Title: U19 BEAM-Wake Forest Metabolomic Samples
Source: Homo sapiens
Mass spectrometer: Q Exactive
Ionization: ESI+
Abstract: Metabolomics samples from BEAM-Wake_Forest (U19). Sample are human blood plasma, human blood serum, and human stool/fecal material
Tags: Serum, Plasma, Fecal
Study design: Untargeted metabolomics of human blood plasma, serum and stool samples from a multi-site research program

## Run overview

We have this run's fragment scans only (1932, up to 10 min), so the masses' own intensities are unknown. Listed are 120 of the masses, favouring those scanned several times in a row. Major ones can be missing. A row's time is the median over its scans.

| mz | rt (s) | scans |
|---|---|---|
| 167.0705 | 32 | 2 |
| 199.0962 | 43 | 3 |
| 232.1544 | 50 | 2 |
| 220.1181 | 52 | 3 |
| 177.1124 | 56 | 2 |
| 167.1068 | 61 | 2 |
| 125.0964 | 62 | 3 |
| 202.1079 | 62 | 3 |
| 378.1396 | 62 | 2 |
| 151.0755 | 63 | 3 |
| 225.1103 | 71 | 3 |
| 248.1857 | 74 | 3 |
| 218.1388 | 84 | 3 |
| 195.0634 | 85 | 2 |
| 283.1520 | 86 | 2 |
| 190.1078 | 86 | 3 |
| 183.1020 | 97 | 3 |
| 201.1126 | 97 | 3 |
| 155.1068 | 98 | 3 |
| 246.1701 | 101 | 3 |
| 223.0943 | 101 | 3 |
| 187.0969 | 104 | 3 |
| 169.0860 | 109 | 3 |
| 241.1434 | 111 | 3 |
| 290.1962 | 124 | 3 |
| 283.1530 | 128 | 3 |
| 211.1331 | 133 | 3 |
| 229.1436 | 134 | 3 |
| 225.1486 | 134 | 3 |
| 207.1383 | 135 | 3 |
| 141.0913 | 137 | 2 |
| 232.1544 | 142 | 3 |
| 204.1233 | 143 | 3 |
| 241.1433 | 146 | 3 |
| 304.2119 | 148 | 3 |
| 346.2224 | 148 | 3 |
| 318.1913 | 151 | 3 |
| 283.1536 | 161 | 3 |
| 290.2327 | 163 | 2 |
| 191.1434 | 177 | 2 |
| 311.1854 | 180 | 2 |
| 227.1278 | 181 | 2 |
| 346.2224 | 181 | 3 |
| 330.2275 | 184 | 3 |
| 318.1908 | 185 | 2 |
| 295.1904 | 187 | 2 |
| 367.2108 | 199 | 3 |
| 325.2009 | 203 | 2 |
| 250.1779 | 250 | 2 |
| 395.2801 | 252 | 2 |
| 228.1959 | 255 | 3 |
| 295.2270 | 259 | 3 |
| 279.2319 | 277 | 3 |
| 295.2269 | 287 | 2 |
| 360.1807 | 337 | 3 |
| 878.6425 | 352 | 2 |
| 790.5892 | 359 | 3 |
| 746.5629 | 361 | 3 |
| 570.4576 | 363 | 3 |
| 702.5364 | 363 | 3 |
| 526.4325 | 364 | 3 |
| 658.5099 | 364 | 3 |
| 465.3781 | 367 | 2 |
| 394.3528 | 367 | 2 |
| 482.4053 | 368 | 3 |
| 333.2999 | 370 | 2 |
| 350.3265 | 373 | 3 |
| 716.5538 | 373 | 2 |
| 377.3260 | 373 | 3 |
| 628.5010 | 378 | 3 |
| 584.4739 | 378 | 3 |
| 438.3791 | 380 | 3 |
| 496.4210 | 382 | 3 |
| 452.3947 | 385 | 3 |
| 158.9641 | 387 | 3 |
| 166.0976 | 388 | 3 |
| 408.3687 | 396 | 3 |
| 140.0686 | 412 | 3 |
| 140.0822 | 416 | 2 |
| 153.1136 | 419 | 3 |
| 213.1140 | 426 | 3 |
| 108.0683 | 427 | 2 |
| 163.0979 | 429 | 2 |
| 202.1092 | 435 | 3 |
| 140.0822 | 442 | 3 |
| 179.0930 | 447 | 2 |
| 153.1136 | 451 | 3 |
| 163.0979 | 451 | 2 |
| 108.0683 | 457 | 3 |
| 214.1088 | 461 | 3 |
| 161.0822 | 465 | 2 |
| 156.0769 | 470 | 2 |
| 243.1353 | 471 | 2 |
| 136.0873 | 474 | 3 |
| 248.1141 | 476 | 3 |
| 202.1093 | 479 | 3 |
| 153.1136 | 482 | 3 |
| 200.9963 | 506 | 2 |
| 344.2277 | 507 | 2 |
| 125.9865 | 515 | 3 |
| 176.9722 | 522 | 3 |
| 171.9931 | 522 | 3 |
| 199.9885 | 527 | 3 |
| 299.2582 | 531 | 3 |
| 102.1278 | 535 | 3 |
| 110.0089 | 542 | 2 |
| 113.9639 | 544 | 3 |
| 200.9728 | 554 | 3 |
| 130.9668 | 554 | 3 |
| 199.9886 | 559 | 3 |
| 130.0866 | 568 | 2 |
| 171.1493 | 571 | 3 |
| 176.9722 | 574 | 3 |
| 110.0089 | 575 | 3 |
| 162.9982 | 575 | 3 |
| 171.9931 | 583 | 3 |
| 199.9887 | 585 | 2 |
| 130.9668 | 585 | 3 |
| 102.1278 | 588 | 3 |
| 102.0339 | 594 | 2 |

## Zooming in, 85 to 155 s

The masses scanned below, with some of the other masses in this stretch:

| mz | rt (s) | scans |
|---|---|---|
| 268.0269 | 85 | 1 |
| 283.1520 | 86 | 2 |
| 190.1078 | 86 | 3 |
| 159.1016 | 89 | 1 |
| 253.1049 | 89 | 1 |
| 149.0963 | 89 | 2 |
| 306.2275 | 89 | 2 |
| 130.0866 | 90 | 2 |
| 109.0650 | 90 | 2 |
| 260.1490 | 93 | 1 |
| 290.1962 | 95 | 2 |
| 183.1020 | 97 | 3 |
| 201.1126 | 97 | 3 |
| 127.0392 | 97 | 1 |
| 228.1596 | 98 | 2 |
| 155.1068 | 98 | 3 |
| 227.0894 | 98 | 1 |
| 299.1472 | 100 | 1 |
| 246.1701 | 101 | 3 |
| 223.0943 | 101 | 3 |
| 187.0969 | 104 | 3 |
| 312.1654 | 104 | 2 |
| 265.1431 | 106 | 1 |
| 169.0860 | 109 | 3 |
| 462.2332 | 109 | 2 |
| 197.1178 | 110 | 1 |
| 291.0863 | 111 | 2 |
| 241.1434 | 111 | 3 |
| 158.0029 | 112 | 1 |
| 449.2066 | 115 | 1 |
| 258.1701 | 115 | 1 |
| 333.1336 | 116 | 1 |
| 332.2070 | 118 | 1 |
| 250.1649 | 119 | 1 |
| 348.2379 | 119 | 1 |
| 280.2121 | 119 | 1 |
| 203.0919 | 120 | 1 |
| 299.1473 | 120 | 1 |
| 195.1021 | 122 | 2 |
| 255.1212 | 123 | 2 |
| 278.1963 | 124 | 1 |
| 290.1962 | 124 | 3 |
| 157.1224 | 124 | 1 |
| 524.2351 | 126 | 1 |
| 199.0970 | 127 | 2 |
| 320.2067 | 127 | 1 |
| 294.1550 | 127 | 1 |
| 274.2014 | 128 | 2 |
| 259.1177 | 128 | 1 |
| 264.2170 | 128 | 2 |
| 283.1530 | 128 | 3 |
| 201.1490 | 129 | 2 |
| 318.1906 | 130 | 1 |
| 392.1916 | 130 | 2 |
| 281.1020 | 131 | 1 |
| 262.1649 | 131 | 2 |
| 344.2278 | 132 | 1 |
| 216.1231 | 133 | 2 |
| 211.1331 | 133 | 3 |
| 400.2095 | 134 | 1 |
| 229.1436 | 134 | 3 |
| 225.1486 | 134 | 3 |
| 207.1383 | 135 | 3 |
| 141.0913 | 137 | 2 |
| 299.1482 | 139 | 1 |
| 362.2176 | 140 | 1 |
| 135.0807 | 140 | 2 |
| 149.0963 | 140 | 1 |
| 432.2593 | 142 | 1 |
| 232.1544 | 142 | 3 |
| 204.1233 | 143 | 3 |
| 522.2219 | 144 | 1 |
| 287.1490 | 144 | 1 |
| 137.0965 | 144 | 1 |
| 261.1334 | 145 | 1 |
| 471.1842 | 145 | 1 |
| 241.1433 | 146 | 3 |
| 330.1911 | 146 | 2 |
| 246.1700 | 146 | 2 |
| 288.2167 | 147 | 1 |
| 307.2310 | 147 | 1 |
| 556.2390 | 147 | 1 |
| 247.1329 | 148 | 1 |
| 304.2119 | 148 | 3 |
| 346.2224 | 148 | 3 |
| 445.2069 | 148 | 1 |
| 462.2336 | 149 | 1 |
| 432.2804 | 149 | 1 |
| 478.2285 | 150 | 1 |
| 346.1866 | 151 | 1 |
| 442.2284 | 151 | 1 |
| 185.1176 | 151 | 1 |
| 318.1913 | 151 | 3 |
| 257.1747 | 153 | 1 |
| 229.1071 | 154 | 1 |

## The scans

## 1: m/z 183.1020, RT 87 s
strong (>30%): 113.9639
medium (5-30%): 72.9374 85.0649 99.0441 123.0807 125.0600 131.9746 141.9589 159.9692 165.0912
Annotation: Ion C10H15O3+, likely [M+H]+ of C10H14O3; structure open. Some main peaks are unassigned, so the spectrum may be mixed.

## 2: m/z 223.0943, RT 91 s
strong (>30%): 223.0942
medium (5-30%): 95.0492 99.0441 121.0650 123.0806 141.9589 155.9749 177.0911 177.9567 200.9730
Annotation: Ion C10H16NaO4+, likely [M+Na]+ of C10H16O4; structure open.
Peak formulas, by exact mass:
- 95.0492 = C6H7O+ (C4H9NaO3 lost)
- 99.0441 = C5H7O2+ (C5H9NaO2 lost)
- 121.0650 = C8H9O+
- 223.0942 = precursor

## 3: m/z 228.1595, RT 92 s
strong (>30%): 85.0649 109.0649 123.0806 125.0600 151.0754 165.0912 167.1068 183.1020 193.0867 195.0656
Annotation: Ion C12H22NO3+, likely [M+NH4]+ of C12H18O3; structure open.
Peak formulas, by exact mass:
- 85.0649 = C5H9O+ (C7H13NO2 lost)
- 109.0649 = C7H9O+ (C5H13NO2 lost)
- 125.0600 = C7H9O2+ (C5H13NO lost)
- 151.0754 = C9H11O2+
- 165.0912 = C10H13O2+
- 167.1068 = C10H15O2+ (C2H7NO lost)
- 183.1020 = C10H15O3+ (C2H7N lost)

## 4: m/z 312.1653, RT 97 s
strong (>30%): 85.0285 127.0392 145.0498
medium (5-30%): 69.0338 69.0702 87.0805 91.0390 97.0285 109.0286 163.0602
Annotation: Ion C12H26NO8+, likely [M+NH4]+ of C12H22O8; structure open.
Peak formulas, by exact mass:
- 69.0338 = C4H5O+
- 69.0702 = C5H9+
- 85.0285 = C4H5O2+
- 87.0805 = C5H11O+
- 91.0390 = C3H7O3+
- 97.0285 = C5H5O2+
- 109.0286 = C6H5O2+
- 127.0392 = C6H7O3+
- 145.0498 = C6H9O4+
- 163.0602 = C6H11O5+ (C6H15NO3 lost)

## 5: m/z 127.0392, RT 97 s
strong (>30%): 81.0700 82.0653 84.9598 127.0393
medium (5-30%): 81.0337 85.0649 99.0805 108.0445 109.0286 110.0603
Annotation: Tentative composition C6H7O3+. A better scan would help confirm this. Some main peaks are unassigned, so the spectrum may be mixed.

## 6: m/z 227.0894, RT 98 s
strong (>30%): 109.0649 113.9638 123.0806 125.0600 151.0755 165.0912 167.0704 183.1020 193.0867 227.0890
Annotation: Ion C9H16NaO5+, likely [M+Na]+ of C9H16O5; structure open. This ion alone may not settle the call.
Peak formulas, by exact mass:
- 109.0649 = C7H9O+
- 125.0600 = C7H9O2+
- 151.0755 = C9H11O2+
- 167.0704 = C9H11O3+
- 227.0890 = precursor

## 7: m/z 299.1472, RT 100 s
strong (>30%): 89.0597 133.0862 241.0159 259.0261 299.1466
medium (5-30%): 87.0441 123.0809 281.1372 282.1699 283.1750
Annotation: Neutral losses: H2O to 281.1372. Small ions: 133.0862 C6H13O3+, 89.0597 C4H9O2+, 87.0441 C4H7O2+.

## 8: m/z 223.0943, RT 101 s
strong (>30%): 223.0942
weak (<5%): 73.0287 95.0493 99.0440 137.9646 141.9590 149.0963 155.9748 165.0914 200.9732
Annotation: Ion C10H16NaO4+, likely [M+Na]+ of C10H16O4; structure open. A better scan would help confirm this.
Peak formulas, by exact mass:
- 73.0287 = C3H5O2+ (C7H11NaO2 lost)
- 95.0493 = C6H7O+ (C4H9NaO3 lost)
- 99.0440 = C5H7O2+ (C5H9NaO2 lost)
- 149.0963 = C10H13O+
- 165.0914 = C10H13O2+
- 223.0942 = precursor

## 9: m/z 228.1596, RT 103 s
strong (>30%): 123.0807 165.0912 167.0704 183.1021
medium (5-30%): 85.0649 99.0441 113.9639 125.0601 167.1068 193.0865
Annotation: Ion C12H22NO3+, likely [M+NH4]+ of C12H18O3; structure open.
Peak formulas, by exact mass:
- 85.0649 = C5H9O+ (C7H13NO2 lost)
- 99.0441 = C5H7O2+ (C7H15NO lost)
- 125.0601 = C7H9O2+ (C5H13NO lost)
- 165.0912 = C10H13O2+
- 167.1068 = C10H15O2+ (C2H7NO lost)
- 183.1021 = C10H15O3+ (C2H7N lost)

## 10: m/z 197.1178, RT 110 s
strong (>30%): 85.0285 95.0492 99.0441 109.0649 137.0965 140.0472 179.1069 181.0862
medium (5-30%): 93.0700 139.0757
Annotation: Precursor ion composition C11H17O3+; no structure assigned.
Peak formulas, by exact mass:
- 85.0285 = C4H5O2+ (C7H12O lost)
- 93.0700 = C7H9+ (C4H8O3 lost)
- 95.0492 = C6H7O+ (C5H10O2 lost)
- 99.0441 = C5H7O2+ (C6H10O lost)
- 109.0649 = C7H9O+ (C4H8O2 lost)
- 137.0965 = C9H13O+ (C2H4O2 lost)
- 139.0757 = C8H11O2+ (C3H6O lost)
- 140.0472 = C7H8O3+•
- 179.1069 = C11H15O2+ (H2O lost)
- 181.0862 = C10H13O3+ (CH4 lost)

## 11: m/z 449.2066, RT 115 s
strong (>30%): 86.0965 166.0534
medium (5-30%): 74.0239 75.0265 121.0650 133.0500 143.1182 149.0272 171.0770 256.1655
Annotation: Ion C18H33N4O7S+, likely [M+H]+ of C18H32N4O7S; structure open. Likely class: Polypeptides.
Peak formulas, by exact mass:
- 74.0239 = C2H4NO2+
- 75.0265 = C3H7S+
- 86.0965 = C5H12N+
- 121.0650 = C8H9O+
- 133.0500 = C5H9O4+
- 143.1182 = C7H15N2O+
- 149.0272 = C5H9O3S+
- 166.0534 = C5H12NO3S+
- 171.0770 = C7H11N2O3+
- 256.1655 = C12H22N3O3+ (C6H11NO4S lost)
Ranked candidates for C18H32N4O7S [M+H]+:
- CC(=O)NC(C)C(=O)NCC(=O)NC(CC(C)C)C(=O)NC(CCS(C)=O)C(=O)O (in silico): 0.06
- CCC(C)C(NC(=O)CNC(=O)C(C)NC(C)=O)C(=O)NC(CCS(C)=O)C(=O)O (in silico): 0.04
- none of these: 0.90

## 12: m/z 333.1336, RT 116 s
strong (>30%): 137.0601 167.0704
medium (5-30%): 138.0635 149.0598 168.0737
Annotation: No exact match. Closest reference: Epiafzelechin Trimethyl Ether, COc1ccc(C2Oc3cc(OC)cc(OC)c3CC2O)cc1 ([M+H]+ 317.1384), shifted by +15.9949 (+O). 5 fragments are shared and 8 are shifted. Formula C18H20O6, [M+H]+. The formula is firmer than the structure.
Peak formulas, by exact mass:
- 137.0601 = C8H9O2+ (C10H12O4 lost)
- 167.0704 = C9H11O3+ (C9H10O3 lost)

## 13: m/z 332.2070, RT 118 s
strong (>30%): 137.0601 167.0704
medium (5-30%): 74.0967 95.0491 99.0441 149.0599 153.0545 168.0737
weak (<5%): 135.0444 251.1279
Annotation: Tentative composition C16H30NO6+. This spectrum alone may not be enough to confirm it.
Peak formulas, by exact mass:
- 74.0967 = C4H12N+
- 95.0491 = C6H7O+
- 99.0441 = C5H7O2+
- 135.0444 = C8H7O2+
- 137.0601 = C8H9O2+
- 149.0599 = C9H9O2+
- 153.0545 = C8H9O3+
- 167.0704 = C9H11O3+
- 251.1279 = C14H19O4+

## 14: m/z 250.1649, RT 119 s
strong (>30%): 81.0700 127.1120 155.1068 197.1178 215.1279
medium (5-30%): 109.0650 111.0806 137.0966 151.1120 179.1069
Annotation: Ion C11H24NO5+, likely [M+NH4]+ of C11H20O5; structure open.
Peak formulas, by exact mass:
- 81.0700 = C6H9+
- 109.0650 = C7H9O+
- 111.0806 = C7H11O+
- 127.1120 = C8H15O+ (C3H9NO4 lost)
- 137.0966 = C9H13O+
- 151.1120 = C10H15O+
- 155.1068 = C9H15O2+
- 179.1069 = C11H15O2+
- 197.1178 = C11H17O3+ (2 H2O + NH3 lost)
- 215.1279 = C11H19O4+ (H2O + NH3 lost)

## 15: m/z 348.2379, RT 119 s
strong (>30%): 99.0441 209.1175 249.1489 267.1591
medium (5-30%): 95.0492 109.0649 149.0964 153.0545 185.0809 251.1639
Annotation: Tentative composition C17H34NO6+.
Peak formulas, by exact mass:
- 95.0492 = C6H7O+
- 99.0441 = C5H7O2+
- 109.0649 = C7H9O+
- 149.0964 = C10H13O+
- 153.0545 = C8H9O3+
- 185.0809 = C9H13O4+
- 249.1489 = C15H21O3+
- 251.1639 = C15H23O3+
- 267.1591 = C15H23O4+

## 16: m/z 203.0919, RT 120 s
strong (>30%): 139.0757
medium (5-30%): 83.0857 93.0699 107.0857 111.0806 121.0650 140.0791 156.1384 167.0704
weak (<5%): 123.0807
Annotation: Ion C9H15O5+, likely [M+H]+ of C9H14O5; structure open.
Peak formulas, by exact mass:
- 83.0857 = C6H11+ (C3H4O5 lost)
- 93.0699 = C7H9+ (C2H6O5 lost)
- 107.0857 = C8H11+ (CH4O5 lost)
- 111.0806 = C7H11O+ (C2H4O4 lost)
- 121.0650 = C8H9O+
- 139.0757 = C8H11O2+ (CH2O2 + H2O lost)
- 167.0704 = C9H11O3+ (2 H2O lost)

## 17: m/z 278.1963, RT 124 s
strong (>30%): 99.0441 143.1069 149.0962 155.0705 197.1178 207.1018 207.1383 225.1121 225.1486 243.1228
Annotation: Ion C13H28NO5+, likely [M+NH4]+ of C13H24O5; structure open.
Peak formulas, by exact mass:
- 99.0441 = C5H7O2+
- 143.1069 = C8H15O2+ (C5H13NO3 lost)
- 149.0962 = C10H13O+
- 197.1178 = C11H17O3+
- 207.1383 = C13H19O2+
- 225.1486 = C13H21O3+ (2 H2O + NH3 lost)

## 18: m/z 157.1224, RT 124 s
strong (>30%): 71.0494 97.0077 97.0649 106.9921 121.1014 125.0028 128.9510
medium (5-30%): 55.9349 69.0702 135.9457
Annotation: Ion C9H17O2+, likely [M+H]+ of C9H16O2; structure open. Some main peaks are unassigned, so the spectrum may be mixed.

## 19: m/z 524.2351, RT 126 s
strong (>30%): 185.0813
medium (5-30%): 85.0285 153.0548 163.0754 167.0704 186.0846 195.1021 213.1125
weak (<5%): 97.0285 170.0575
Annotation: Ion C22H38NO13+, likely [M+NH4]+ of C22H34O13; structure open.
Peak formulas, by exact mass:
- 85.0285 = C4H5O2+
- 97.0285 = C5H5O2+
- 153.0548 = C8H9O3+
- 163.0754 = C10H11O2+
- 167.0704 = C9H11O3+
- 185.0813 = C9H13O4+
- 195.1021 = C11H15O3+
- 213.1125 = C11H17O4+

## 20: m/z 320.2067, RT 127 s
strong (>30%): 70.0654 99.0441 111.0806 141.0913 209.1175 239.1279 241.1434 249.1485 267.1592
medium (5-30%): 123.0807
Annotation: Ion formula C15H30NO6+; adduct and structure open.
Peak formulas, by exact mass:
- 99.0441 = C5H7O2+
- 111.0806 = C7H11O+
- 141.0913 = C8H13O2+ (C7H17NO4 lost)
- 209.1175 = C12H17O3+
- 239.1279 = C13H19O4+
- 241.1434 = C13H21O4+
- 249.1485 = C15H21O3+
- 267.1592 = C15H23O4+ (2 H2O + NH3 lost)

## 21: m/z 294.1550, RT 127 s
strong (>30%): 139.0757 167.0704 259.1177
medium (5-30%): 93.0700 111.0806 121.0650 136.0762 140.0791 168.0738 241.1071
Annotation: A weak lead: MG 9:2;O3, C12H20O7, [M+NH4]+.
Peak formulas, by exact mass:
- 93.0700 = C7H9+
- 111.0806 = C7H11O+ (C5H13NO6 lost)
- 121.0650 = C8H9O+
- 139.0757 = C8H11O2+
- 167.0704 = C9H11O3+
- 241.1071 = C12H17O5+ (2 H2O + NH3 lost)
- 259.1177 = C12H19O6+ (H2O + NH3 lost)

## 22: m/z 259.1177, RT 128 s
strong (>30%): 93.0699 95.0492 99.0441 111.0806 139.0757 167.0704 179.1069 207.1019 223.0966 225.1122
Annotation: Appears at about the same time as scan 21, and together they fit one molecule, C12H20O7, as [M+NH4]+ there and [M+H-H2O]+ here. So this ion is probably C12H19O6+.
Peak formulas, by exact mass:
- 93.0699 = C7H9+ (C5H10O6 lost)
- 95.0492 = C6H7O+ (C6H12O5 lost)
- 99.0441 = C5H7O2+ (C7H12O4 lost)
- 111.0806 = C7H11O+ (C5H8O5 lost)
- 139.0757 = C8H11O2+ (C4H8O4 lost)
- 167.0704 = C9H11O3+ (C3H8O3 lost)
- 179.1069 = C11H15O2+ (CH4O4 lost)
- 223.0966 = C12H15O4+ (2 H2O lost)

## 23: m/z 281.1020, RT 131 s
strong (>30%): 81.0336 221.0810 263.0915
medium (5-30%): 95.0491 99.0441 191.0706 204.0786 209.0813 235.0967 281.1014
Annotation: Ion C14H17O6+, likely [M+H]+ of C14H16O6; structure open.
Peak formulas, by exact mass:
- 81.0336 = C5H5O+
- 95.0491 = C6H7O+ (C8H10O5 lost)
- 99.0441 = C5H7O2+ (C9H10O4 lost)
- 191.0706 = C11H11O3+ (C3H6O3 lost)
- 204.0786 = C12H12O3+•
- 209.0813 = C11H13O4+ (C3H4O2 lost)
- 221.0810 = C12H13O4+ (C2H4O2 lost)
- 235.0967 = C13H15O4+ (CH2O2 lost)
- 263.0915 = C14H15O5+ (H2O lost)
- 281.1014 = precursor

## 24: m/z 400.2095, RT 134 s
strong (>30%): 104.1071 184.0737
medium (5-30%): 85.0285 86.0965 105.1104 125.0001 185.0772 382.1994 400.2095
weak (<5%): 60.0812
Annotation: A weak lead: LPC 8:0;O, C16H34NO8P, [M+H]+.
Peak formulas, by exact mass:
- 60.0812 = C3H10N+
- 85.0285 = C4H5O2+
- 86.0965 = C5H12N+
- 104.1071 = C5H14NO+
- 125.0001 = C2H6O4P+
- 184.0737 = C5H15NO4P+
- 382.1994 = C16H33NO7P+ (H2O lost)
- 400.2095 = precursor

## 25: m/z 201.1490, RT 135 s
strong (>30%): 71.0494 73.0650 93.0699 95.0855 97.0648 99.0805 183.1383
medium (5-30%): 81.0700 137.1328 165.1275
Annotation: Ion formula C11H21O3+; adduct and structure open.
Peak formulas, by exact mass:
- 71.0494 = C4H7O+ (C7H14O2 lost)
- 73.0650 = C4H9O+ (C7H12O2 lost)
- 81.0700 = C6H9+ (C5H12O3 lost)
- 93.0699 = C7H9+
- 95.0855 = C7H11+ (C4H10O3 lost)
- 97.0648 = C6H9O+ (C5H12O2 lost)
- 99.0805 = C6H11O+ (C5H10O2 lost)
- 137.1328 = C10H17+ (CH2O2 + H2O lost)
- 165.1275 = C11H17O+ (2 H2O lost)
- 183.1383 = C11H19O2+ (H2O lost)

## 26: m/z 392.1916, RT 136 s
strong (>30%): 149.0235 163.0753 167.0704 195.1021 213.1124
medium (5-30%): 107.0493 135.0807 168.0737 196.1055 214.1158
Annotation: [M+NH4]+ of C17H26O9; a weak lead is Dihydrosyringin, COc1cc(CCCO)cc(OC)c1OC1OC(CO)C(O)C(O)C1O or something close to it.
Peak formulas, by exact mass:
- 107.0493 = C7H7O+
- 135.0807 = C9H11O+
- 149.0235 = C8H5O3+
- 163.0753 = C10H11O2+
- 167.0704 = C9H11O3+
- 195.1021 = C11H15O3+ (C6H15NO6 lost)
- 213.1124 = C11H17O4+ (C6H13NO5 lost)

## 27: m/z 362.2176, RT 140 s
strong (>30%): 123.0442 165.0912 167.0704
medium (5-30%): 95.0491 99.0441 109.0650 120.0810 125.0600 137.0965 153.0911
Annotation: Ion C17H32NO7+, likely [M+NH4]+ of C17H28O7; structure open.
Peak formulas, by exact mass:
- 95.0491 = C6H7O+
- 99.0441 = C5H7O2+
- 109.0650 = C7H9O+
- 123.0442 = C7H7O2+
- 125.0600 = C7H9O2+
- 137.0965 = C9H13O+
- 153.0911 = C9H13O2+
- 165.0912 = C10H13O2+
- 167.0704 = C9H11O3+
Ranked candidates for C17H28O7 [M+NH4]+:
- Monic acid A, CC(=CC(=O)O)CC1OCC(CC2OC2C(C)C(C)O)C(O)C1O: 0.42
- CC(=CC(=O)O)CC1(CC2OC2C(C)C(C)O)OCCC(O)C1O: 0.06
- none of these: 0.52

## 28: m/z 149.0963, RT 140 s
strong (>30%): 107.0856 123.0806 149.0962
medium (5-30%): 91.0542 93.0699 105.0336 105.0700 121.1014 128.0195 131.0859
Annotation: Ion formula C10H13O+; adduct and structure open.
Peak formulas, by exact mass:
- 91.0542 = C7H7+ (C3H6O lost)
- 93.0699 = C7H9+ (C3H4O lost)
- 105.0336 = C7H5O+ (C3H8 lost)
- 105.0700 = C8H9+ (C2H4O lost)
- 107.0856 = C8H11+ (C2H2O lost)
- 121.1014 = C9H13+ (CO lost)
- 131.0859 = C10H11+ (H2O lost)
- 149.0962 = precursor

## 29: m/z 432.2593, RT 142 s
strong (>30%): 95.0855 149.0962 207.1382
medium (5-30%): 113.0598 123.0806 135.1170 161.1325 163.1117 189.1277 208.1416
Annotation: Ion C21H38NO8+, likely [M+NH4]+ of C21H34O8; structure open.
Peak formulas, by exact mass:
- 95.0855 = C7H11+
- 113.0598 = C6H9O2+
- 135.1170 = C10H15+
- 149.0962 = C10H13O+
- 161.1325 = C12H17+
- 163.1117 = C11H15O+
- 189.1277 = C13H17O+
- 207.1382 = C13H19O2+

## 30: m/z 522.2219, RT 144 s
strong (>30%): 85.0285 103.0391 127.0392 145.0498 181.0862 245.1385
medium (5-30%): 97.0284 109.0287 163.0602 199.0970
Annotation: Small ions: 163.0602 C6H11O5+, 145.0498 C6H9O4+, 127.0392 C6H7O3+, 109.0287 C6H5O2+, 103.0391 C4H7O3+, 97.0284 C5H5O2+, 85.0285 C4H5O2+.

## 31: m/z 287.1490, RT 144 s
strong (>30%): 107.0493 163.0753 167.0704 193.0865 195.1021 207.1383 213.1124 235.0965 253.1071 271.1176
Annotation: Ion C14H23O6+, likely [M+H]+ of C14H22O6; structure open.
Peak formulas, by exact mass:
- 107.0493 = C7H7O+ (C7H16O5 lost)
- 167.0704 = C9H11O3+ (C5H12O3 lost)
- 193.0865 = C11H13O3+
- 195.1021 = C11H15O3+ (C3H8O3 lost)
- 207.1383 = C13H19O2+ (CH4O4 lost)
- 213.1124 = C11H17O4+ (C3H6O2 lost)
- 235.0965 = C13H15O4+
- 253.1071 = C13H17O5+
- 271.1176 = C13H19O6+ (CH4 lost)

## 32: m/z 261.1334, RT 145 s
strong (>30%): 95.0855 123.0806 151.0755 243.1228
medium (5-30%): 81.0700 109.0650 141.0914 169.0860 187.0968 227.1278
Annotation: Ion C12H21O6+, likely [M+H]+ of C12H20O6; structure open.
Peak formulas, by exact mass:
- 81.0700 = C6H9+ (C6H12O6 lost)
- 95.0855 = C7H11+ (C5H10O6 lost)
- 109.0650 = C7H9O+ (C5H12O5 lost)
- 141.0914 = C8H13O2+ (C4H8O4 lost)
- 151.0755 = C9H11O2+
- 169.0860 = C9H13O3+ (C3H8O3 lost)
- 187.0968 = C9H15O4+ (C3H6O2 lost)
- 243.1228 = C12H19O5+ (H2O lost)

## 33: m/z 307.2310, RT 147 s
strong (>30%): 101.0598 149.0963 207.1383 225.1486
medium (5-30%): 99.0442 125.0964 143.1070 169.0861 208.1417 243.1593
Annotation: Small ions: 101.0598 C5H9O2+, 99.0442 C5H7O2+.

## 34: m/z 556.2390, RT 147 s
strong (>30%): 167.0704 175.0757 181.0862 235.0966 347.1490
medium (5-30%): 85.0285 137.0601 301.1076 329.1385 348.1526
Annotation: Ion formula C26H38NO12+; adduct and structure open. Likely class: 2-arylbenzofuran flavonoids.
Peak formulas, by exact mass:
- 85.0285 = C4H5O2+
- 137.0601 = C8H9O2+
- 167.0704 = C9H11O3+
- 175.0757 = C11H11O2+
- 181.0862 = C10H13O3+
- 235.0966 = C13H15O4+
- 301.1076 = C17H17O5+
- 329.1385 = C19H21O5+
- 347.1490 = C19H23O6+

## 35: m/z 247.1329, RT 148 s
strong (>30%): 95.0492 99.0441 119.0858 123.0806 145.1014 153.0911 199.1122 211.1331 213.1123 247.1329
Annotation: Ion formula C15H19O3+; adduct and structure open.
Peak formulas, by exact mass:
- 95.0492 = C6H7O+ (C9H12O2 lost)
- 99.0441 = C5H7O2+ (C10H12O lost)
- 119.0858 = C9H11+ (C6H8O3 lost)
- 145.1014 = C11H13+ (C4H6O3 lost)
- 153.0911 = C9H13O2+ (C6H6O lost)
- 199.1122 = C14H15O+ (CH4O2 lost)
- 247.1329 = precursor

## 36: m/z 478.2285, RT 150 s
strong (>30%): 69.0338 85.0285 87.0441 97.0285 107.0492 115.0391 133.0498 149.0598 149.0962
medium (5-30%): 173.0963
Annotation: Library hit: CC(CCc1ccc(O)cc1)OC1OC(COC2OCC(O)(CO)C2O)C(O)C(O)C1O; C21H32O11; [M+NH4]+. No standard was run, so an isomer is possible.
Peak formulas, by exact mass:
- 69.0338 = C4H5O+
- 85.0285 = C4H5O2+
- 87.0441 = C4H7O2+
- 97.0285 = C5H5O2+
- 107.0492 = C7H7O+
- 115.0391 = C5H7O3+
- 133.0498 = C5H9O4+
- 149.0598 = C9H9O2+
- 149.0962 = C10H13O+
- 173.0963 = C12H13O+

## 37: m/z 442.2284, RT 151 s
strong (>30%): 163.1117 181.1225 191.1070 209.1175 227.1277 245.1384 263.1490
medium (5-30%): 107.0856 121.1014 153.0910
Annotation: Ion C18H36NO11+, likely [M+NH4]+ of C18H32O11; structure open.
Peak formulas, by exact mass:
- 107.0856 = C8H11+
- 121.1014 = C9H13+
- 153.0910 = C9H13O2+
- 163.1117 = C11H15O+
- 181.1225 = C11H17O2+
- 191.1070 = C12H15O2+
- 209.1175 = C12H17O3+
- 227.1277 = C12H19O4+
- 245.1384 = C12H21O5+ (C6H15NO6 lost)
- 263.1490 = C12H23O6+ (C6H13NO5 lost)

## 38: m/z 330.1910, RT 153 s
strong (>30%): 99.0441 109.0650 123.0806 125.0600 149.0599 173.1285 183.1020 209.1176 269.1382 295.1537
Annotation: Ion C16H28NO6+, likely [M+H]+ of C16H27NO6; structure open. A better scan would help confirm this.
Peak formulas, by exact mass:
- 99.0441 = C5H7O2+
- 109.0650 = C7H9O+
- 125.0600 = C7H9O2+
- 149.0599 = C9H9O2+
- 183.1020 = C10H15O3+ (C6H13NO3 lost)
- 209.1176 = C12H17O3+ (C4H11NO3 lost)
- 269.1382 = C14H21O5+ (C2H7NO lost)
- 295.1537 = C16H23O5+ (H2O + NH3 lost)

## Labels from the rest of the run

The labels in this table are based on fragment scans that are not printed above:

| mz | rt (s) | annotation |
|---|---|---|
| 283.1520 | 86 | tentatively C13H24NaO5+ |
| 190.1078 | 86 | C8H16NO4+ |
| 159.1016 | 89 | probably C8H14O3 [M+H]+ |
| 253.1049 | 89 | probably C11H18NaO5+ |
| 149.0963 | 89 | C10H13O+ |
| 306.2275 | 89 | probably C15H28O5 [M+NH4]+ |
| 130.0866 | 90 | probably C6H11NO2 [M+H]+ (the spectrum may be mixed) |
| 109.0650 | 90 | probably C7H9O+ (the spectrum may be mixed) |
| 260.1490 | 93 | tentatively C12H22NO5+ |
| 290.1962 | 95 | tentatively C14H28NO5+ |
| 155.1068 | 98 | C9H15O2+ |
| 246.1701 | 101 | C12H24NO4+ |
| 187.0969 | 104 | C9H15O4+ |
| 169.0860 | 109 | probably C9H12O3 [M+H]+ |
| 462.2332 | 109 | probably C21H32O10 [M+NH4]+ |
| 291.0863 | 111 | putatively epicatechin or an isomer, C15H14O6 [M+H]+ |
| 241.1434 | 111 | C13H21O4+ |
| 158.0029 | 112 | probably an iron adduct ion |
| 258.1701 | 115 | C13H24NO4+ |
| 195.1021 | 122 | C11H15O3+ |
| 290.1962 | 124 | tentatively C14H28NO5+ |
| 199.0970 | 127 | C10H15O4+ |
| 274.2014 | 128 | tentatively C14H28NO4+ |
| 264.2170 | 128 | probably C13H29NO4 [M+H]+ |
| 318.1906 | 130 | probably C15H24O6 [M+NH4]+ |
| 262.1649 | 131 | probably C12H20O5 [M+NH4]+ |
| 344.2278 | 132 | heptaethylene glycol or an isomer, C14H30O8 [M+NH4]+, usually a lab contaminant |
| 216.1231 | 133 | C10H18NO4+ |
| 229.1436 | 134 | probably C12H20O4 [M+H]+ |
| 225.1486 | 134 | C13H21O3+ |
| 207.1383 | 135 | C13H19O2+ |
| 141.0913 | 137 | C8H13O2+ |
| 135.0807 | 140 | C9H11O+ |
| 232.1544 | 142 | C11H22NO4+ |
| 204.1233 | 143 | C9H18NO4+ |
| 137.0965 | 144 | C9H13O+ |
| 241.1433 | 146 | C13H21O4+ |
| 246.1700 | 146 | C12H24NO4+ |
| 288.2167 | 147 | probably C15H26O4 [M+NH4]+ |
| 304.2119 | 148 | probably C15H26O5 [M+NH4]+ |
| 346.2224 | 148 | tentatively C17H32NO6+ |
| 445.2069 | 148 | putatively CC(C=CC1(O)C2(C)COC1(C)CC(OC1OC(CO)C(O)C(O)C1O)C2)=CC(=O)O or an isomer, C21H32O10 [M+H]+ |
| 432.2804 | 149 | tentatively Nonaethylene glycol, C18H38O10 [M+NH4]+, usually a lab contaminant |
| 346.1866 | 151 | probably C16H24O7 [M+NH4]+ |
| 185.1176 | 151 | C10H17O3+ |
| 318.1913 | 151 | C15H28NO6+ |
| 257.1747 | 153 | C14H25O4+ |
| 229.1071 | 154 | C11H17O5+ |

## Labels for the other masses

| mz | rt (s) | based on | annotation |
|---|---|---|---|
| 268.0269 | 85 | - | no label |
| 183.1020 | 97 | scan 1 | probably C10H14O3 [M+H]+ (the spectrum may be mixed) |
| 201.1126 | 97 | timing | probably [M+H]+ of the molecule that gives 223.0943 (C10H16O4) |
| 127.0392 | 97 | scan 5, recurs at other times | tentatively C6H7O3+ (the spectrum may be mixed) (perhaps background, or a peak's tail) |
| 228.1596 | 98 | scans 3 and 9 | probably C12H18O3 [M+NH4]+ |
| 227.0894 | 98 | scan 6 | probably C9H16O5 [M+Na]+ |
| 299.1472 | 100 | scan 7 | no label |
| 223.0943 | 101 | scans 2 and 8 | probably C10H16O4 [M+Na]+ |
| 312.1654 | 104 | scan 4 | probably C12H22O8 [M+NH4]+ |
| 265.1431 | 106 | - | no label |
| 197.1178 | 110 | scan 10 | C11H17O3+ |
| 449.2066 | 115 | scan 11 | probably C18H32N4O7S [M+H]+ |
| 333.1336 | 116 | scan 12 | probably C18H20O6 [M+H]+ |
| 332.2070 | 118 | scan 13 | tentatively C16H30NO6+ |
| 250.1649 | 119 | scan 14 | probably C11H20O5 [M+NH4]+ |
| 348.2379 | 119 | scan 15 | tentatively C17H34NO6+ |
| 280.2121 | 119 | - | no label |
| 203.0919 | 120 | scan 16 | probably C9H14O5 [M+H]+ |
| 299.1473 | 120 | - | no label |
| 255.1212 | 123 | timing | probably [M+Na]+ of the molecule that gives 250.1649 (C11H20O5) |
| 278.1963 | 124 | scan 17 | probably C13H24O5 [M+NH4]+ |
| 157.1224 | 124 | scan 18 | probably C9H16O2 [M+H]+ (the spectrum may be mixed) |
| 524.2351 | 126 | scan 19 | probably C22H34O13 [M+NH4]+ |
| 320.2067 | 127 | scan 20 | C15H30NO6+ |
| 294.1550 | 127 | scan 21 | tentatively MG 9:2;O3, C12H20O7 [M+NH4]+ |
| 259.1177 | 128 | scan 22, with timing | probably [M+H-H2O]+ of the molecule that gives 294.1550 (tentatively MG 9:2;O3) |
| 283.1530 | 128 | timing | probably [M+H-H2O]+ of the molecule that gives 318.1906 (C15H24O6) |
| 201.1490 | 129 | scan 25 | C11H21O3+ |
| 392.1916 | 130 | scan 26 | tentatively Dihydrosyringin or an isomer, C17H26O9 [M+NH4]+ |
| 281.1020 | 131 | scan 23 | probably C14H16O6 [M+H]+ |
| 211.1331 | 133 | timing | probably [M+H-H2O]+ of the molecule that gives 229.1436 (C12H20O4) |
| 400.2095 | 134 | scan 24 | tentatively LPC 8:0;O, C16H34NO8P [M+H]+ |
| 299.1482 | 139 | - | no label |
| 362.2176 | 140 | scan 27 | probably C17H28O7 [M+NH4]+ |
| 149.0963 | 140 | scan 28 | C10H13O+ |
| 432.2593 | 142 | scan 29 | probably C21H34O8 [M+NH4]+ |
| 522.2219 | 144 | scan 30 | no label |
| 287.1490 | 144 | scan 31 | probably C14H22O6 [M+H]+ |
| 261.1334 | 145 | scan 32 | probably C12H20O6 [M+H]+ |
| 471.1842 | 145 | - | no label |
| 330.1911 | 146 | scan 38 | probably C16H27NO6 [M+H]+ |
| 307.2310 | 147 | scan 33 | no label |
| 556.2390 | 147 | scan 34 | C26H38NO12+ |
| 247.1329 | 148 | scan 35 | C15H19O3+ |
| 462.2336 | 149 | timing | probably [M+NH4]+ of the molecule that gives 445.2069 (C21H32O10) |
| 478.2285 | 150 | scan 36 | putatively CC(CCc1ccc(O)cc1)OC1OC(COC2OCC(O)(CO)C2O)C(O)C(O)C1O or an isomer, C21H32O11 [M+NH4]+ |
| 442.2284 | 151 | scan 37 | probably C18H32O11 [M+NH4]+ |

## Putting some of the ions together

- At 101 s, 2 masses probably come from one molecule, C10H16O4: 223.0943 [M+Na]+ and 201.1126 [M+H]+.
- At 119 s, 2 masses probably come from one molecule, C11H20O5: 250.1649 [M+NH4]+ and 255.1212 [M+Na]+.
- At 127 s, 2 masses probably come from one molecule, tentatively MG 9:2;O3 (C12H20O7): 294.1550 [M+NH4]+ and 259.1177 [M+H-H2O]+.
- At 130 s, 2 masses probably come from one molecule, C15H24O6: 318.1906 [M+NH4]+ and 283.1530 [M+H-H2O]+.
- At 134 s, 2 masses probably come from one molecule, C12H20O4: 229.1436 [M+H]+ and 211.1331 [M+H-H2O]+.
- At 148 s, 2 masses probably come from one molecule, putatively CC(C=CC1(O)C2(C)COC1(C)CC(OC1OC(CO)C(O)C(O)C1O)C2)=CC(=O)O or an isomer (C21H32O10): 445.2069 [M+H]+ and 462.2336 [M+NH4]+.